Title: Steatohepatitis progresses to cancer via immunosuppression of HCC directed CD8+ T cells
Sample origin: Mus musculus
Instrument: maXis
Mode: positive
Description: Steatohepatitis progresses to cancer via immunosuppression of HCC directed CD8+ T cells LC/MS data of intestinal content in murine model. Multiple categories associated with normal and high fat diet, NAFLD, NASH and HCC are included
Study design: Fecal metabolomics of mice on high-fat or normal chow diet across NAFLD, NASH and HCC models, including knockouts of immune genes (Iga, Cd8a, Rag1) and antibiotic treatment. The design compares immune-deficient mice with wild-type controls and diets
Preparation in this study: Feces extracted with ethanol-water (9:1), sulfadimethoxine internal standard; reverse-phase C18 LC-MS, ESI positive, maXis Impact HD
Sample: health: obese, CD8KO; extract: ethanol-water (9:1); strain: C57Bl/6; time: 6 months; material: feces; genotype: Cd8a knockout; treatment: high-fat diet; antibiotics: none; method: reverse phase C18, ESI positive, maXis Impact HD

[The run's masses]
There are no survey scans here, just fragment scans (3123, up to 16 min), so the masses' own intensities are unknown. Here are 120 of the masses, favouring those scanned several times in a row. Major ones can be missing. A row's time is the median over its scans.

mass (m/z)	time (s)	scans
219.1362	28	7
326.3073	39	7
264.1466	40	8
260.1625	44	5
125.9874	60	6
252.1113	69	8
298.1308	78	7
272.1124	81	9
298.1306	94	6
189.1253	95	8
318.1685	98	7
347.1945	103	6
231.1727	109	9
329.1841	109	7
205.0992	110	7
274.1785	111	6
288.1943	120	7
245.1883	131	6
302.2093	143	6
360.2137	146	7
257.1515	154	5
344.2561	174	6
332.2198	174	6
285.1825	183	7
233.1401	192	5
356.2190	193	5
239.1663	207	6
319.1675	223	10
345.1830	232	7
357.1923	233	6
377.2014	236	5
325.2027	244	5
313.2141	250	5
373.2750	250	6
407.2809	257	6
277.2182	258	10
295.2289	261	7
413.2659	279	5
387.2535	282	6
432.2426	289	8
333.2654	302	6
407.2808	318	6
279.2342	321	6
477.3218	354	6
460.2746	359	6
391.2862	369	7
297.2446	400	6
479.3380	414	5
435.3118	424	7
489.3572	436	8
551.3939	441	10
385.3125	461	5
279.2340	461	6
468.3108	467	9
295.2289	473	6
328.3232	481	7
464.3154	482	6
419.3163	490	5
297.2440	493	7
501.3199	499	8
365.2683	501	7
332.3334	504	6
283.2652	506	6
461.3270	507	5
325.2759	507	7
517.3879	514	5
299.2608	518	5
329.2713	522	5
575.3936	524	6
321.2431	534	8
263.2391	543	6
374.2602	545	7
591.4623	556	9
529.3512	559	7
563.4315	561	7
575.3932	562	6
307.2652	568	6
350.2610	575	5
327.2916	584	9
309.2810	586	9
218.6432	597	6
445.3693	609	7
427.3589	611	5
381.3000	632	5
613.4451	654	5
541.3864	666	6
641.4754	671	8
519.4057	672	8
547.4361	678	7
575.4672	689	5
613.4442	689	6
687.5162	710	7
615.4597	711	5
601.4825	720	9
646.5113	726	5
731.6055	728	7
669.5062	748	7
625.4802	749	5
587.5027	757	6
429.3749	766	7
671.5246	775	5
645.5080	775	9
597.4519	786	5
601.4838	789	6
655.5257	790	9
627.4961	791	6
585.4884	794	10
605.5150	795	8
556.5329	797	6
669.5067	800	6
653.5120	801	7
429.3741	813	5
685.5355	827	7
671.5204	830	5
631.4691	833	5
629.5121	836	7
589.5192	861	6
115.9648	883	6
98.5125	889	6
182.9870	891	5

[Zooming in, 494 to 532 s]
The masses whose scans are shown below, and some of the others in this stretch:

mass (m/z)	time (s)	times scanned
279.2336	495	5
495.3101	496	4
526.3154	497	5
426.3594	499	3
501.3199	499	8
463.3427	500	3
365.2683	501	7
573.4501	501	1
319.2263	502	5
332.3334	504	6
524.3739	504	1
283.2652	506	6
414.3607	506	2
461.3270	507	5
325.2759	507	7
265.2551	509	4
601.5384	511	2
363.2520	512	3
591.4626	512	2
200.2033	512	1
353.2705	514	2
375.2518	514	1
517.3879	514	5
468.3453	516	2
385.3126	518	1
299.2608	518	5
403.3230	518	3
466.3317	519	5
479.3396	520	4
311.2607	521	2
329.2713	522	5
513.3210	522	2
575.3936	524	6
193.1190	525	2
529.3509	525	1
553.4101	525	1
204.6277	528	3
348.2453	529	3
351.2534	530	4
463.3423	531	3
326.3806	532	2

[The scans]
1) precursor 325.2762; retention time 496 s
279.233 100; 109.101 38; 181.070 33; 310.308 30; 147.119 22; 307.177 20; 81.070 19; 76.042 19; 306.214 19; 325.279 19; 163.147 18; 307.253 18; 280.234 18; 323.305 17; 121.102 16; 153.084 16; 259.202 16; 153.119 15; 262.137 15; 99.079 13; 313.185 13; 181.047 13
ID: Precursor loses C2H6O to 279.233. Ion formula probably C20H37O3+. This scan alone may not settle the call. Much of the strong signal is not assigned to this ion.

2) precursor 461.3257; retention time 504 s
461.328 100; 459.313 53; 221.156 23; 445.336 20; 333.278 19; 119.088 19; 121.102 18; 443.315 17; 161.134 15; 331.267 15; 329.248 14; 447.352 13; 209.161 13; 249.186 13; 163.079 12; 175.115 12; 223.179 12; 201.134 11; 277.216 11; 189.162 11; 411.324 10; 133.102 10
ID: Precursor loses H2O to 443.315. Fragments with one fitting formula: 161.134 C12H17+, 133.102 C10H13+, 121.102 C9H13+. Formula: undetermined. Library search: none.

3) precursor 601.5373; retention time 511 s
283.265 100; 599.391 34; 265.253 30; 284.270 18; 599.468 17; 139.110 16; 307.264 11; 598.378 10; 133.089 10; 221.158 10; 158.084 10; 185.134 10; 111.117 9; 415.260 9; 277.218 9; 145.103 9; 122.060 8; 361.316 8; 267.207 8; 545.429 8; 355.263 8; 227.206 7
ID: Ion formula probably C36H73O6+. This scan alone may not settle the call.

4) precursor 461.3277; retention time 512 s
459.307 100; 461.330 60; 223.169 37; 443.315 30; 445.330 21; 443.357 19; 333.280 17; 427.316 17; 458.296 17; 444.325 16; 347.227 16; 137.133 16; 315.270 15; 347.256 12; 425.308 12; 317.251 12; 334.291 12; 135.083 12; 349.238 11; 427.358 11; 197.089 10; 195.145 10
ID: Precursor loses H2O to 443.315, 2 H2O to 425.308, C6H10O4 to 315.270. Ion formula probably C28H45O5+. Another ion of the same compound would help confirm this.

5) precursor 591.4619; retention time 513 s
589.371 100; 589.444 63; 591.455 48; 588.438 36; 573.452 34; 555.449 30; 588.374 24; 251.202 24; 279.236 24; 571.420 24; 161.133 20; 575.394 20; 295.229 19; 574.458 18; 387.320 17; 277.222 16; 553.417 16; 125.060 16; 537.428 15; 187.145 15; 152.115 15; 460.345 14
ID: Precursor loses H2O to 573.452, 3 H2O to 537.428. Formula: undetermined. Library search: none.

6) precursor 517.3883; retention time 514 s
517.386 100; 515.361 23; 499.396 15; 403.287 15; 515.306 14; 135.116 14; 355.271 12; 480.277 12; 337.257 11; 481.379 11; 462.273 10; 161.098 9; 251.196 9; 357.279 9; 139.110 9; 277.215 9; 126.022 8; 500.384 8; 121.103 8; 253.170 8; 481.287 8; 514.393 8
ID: Fragments with one fitting formula: 121.103 C9H13+. Formula: undetermined. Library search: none.

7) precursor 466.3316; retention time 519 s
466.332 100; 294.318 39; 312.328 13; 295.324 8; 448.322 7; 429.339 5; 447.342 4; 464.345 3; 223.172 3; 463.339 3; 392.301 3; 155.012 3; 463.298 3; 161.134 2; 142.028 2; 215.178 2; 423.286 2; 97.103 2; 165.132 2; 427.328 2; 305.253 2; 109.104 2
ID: Precursor loses H2O to 448.322. Peaks explained: 448.322 C23H47NO5P+, 312.328 C20H42NO+, 294.318 C20H40N+, 223.172 C14H23O2+. A weak lead: LPE O-18:1, C23H48NO6P, [M+H]+.

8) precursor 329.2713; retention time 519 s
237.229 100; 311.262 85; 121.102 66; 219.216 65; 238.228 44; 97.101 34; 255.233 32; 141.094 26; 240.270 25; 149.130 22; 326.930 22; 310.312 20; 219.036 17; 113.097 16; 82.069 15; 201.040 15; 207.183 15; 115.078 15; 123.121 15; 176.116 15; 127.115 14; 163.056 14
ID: Precursor loses H2O to 311.262. Ion formula probably C19H37O4+. Much of the strong signal is not assigned to this ion.

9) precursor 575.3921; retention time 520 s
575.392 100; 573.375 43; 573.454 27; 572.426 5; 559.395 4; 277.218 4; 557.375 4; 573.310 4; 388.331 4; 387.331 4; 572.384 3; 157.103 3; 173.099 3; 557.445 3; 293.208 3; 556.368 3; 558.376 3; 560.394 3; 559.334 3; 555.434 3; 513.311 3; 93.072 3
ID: Fragments with one fitting formula: 93.072 C7H9+. Formula: undetermined. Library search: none.

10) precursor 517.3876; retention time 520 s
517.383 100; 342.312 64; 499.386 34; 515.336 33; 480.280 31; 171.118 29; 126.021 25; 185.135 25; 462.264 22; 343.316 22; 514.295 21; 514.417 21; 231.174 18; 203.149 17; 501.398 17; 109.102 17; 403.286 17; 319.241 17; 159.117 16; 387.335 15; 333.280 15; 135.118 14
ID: Fragments with one fitting formula: 171.118 C13H15+, 135.118 C10H15+, 109.102 C8H13+. Formula: undetermined. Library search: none.

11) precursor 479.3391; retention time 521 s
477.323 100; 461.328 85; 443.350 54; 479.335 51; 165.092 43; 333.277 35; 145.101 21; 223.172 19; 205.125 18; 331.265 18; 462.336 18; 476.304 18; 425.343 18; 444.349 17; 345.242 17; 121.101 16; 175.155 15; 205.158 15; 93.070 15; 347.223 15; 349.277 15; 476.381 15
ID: Precursor loses H2O to 461.328. Fragments: 461.328 C28H45O5+, 331.265 C22H35O2+, 223.172 C14H23O2+, 205.125 C13H17O2+, 165.092 C10H13O2+, 145.101 C11H13+. Ion formula probably C28H47O6+.

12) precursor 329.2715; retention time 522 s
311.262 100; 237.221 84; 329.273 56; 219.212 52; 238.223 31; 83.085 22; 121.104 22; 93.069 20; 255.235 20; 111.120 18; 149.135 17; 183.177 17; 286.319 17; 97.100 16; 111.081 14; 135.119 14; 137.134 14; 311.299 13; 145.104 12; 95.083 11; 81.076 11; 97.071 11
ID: Precursor loses H2O to 311.262. Fragment formulas: 311.262 C19H35O3+, 237.221 C16H29O+. A weak lead: MG 16:1, C19H36O4, [M+H]+.

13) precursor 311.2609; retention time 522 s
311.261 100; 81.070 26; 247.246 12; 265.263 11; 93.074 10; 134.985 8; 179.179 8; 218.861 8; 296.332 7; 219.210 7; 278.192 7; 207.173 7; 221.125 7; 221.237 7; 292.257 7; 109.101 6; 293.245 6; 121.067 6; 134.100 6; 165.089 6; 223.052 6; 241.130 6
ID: Precursor loses CH2O2 + H2O to 247.246. Ion formula probably C19H35O3+. This scan alone may not settle the call.

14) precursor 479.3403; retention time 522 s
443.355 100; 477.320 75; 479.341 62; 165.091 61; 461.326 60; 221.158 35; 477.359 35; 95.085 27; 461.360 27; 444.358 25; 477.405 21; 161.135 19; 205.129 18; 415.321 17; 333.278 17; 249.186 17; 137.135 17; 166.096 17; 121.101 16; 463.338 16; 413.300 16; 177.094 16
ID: Fragments with one fitting formula: 137.135 C10H17+. Formula: undetermined. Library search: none.

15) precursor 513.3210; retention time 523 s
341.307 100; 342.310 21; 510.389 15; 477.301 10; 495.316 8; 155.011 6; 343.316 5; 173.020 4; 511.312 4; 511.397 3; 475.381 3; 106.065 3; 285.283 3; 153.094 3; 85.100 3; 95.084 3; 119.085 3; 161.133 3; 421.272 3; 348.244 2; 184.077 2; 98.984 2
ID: Precursor loses 2 H2O to 477.301. Probably LPG 18:0, C24H49O9P, as [M+H]+.

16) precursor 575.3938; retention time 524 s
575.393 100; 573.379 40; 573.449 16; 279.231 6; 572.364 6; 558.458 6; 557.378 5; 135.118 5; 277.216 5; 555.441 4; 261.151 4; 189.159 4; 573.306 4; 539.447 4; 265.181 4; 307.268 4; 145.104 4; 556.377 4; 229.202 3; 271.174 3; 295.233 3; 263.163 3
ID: Fragments with one fitting formula: 135.118 C10H15+. Formula: undetermined. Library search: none.

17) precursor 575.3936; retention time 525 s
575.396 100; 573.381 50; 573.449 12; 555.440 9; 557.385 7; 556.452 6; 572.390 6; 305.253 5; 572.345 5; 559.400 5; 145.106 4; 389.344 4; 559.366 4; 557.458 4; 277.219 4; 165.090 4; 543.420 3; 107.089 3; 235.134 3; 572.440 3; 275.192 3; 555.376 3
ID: Precursor loses H2O to 557.385. Formula: undetermined. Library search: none.

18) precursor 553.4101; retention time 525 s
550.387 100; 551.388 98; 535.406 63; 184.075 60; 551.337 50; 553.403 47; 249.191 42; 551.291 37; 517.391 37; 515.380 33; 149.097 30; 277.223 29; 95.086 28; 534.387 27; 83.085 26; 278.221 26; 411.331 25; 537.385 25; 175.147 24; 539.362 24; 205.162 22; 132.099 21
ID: Precursor loses 2 H2O to 517.391. Fragments with one fitting formula: 83.085 C6H11+. Formula: undetermined. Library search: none.

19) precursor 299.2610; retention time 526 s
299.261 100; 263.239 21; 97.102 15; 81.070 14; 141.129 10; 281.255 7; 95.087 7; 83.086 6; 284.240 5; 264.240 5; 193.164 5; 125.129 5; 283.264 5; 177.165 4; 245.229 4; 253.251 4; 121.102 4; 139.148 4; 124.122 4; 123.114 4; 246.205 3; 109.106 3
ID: Precursor loses 2 H2O to 263.239, 3 H2O to 245.229. Fragments: 263.239 C18H31O+, 141.129 C9H17O+, 97.102 C7H13+, 81.070 C6H9+. Ion formula probably C18H35O3+.
Possible structures for C18H34O3 [M+H]+ (probability): 0.07 FA 18:1+1O, CCCCCCCCC1OC1CCCCCCCC(=O)O | 0.93 none of these

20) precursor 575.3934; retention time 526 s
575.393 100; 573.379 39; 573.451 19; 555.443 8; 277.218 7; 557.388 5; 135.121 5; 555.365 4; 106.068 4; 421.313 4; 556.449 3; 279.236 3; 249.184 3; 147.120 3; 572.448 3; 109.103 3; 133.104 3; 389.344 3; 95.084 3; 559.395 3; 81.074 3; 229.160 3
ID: Fragments with one fitting formula: 109.103 C8H13+. Formula: undetermined. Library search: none.

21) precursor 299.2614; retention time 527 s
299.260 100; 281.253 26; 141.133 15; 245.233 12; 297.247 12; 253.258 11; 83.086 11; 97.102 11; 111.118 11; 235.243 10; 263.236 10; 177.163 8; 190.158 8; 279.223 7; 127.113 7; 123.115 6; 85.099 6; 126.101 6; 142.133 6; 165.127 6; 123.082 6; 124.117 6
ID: Precursor loses H2O to 281.253, CH2O2 to 253.258. Composition C18H35O3+; not identified further. This scan alone may not settle the call.

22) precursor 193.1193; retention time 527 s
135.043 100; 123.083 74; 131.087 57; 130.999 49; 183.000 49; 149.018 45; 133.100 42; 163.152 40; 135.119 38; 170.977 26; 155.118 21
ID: Formula: undetermined. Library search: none.

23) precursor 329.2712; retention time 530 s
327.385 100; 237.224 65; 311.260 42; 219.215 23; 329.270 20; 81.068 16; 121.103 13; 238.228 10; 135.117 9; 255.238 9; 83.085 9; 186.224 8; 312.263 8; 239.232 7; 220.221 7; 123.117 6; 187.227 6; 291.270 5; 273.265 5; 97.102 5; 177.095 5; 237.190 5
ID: Precursor loses H2O to 311.260. Ion formula probably C19H37O4+. This scan alone may not settle the call.

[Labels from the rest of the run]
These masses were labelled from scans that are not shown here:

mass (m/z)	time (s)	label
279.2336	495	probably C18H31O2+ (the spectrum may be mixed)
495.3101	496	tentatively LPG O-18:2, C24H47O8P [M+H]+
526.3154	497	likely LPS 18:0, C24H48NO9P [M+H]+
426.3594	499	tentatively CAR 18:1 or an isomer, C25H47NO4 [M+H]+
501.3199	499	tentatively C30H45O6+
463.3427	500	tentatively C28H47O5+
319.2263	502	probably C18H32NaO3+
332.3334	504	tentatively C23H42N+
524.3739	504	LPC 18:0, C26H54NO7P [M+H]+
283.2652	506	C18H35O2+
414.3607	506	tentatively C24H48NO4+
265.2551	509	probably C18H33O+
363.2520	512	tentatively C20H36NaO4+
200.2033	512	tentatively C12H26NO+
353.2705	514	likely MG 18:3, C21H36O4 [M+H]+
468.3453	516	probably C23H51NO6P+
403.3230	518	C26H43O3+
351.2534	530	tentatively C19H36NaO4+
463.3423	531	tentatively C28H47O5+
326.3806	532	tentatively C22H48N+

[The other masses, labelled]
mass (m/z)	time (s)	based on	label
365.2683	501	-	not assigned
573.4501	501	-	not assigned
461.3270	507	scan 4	tentatively C28H45O5+
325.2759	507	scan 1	tentatively C20H37O3+ (the spectrum may be mixed)
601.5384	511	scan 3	tentatively C36H73O6+
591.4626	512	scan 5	not assigned
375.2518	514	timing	probably [M+Na]+ of the molecule that gives 353.2705 (likely MG 18:3)
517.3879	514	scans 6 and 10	not assigned
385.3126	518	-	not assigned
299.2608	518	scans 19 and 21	tentatively C18H35O3+
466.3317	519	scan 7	tentatively LPE O-18:1, C23H48NO6P [M+H]+
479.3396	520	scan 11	tentatively C28H47O6+
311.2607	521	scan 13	tentatively C19H35O3+
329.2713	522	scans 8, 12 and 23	tentatively MG 16:1, C19H36O4 [M+H]+
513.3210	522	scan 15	likely LPG 18:0, C24H49O9P [M+H]+
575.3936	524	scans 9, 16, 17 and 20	not assigned
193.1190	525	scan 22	not assigned
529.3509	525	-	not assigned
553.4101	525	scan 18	not assigned
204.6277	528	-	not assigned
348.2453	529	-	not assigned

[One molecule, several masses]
- At 514 s, 2 masses probably come from one molecule, likely MG 18:3 (C21H36O4): 353.2705 [M+H]+ and 375.2518 [M+Na]+.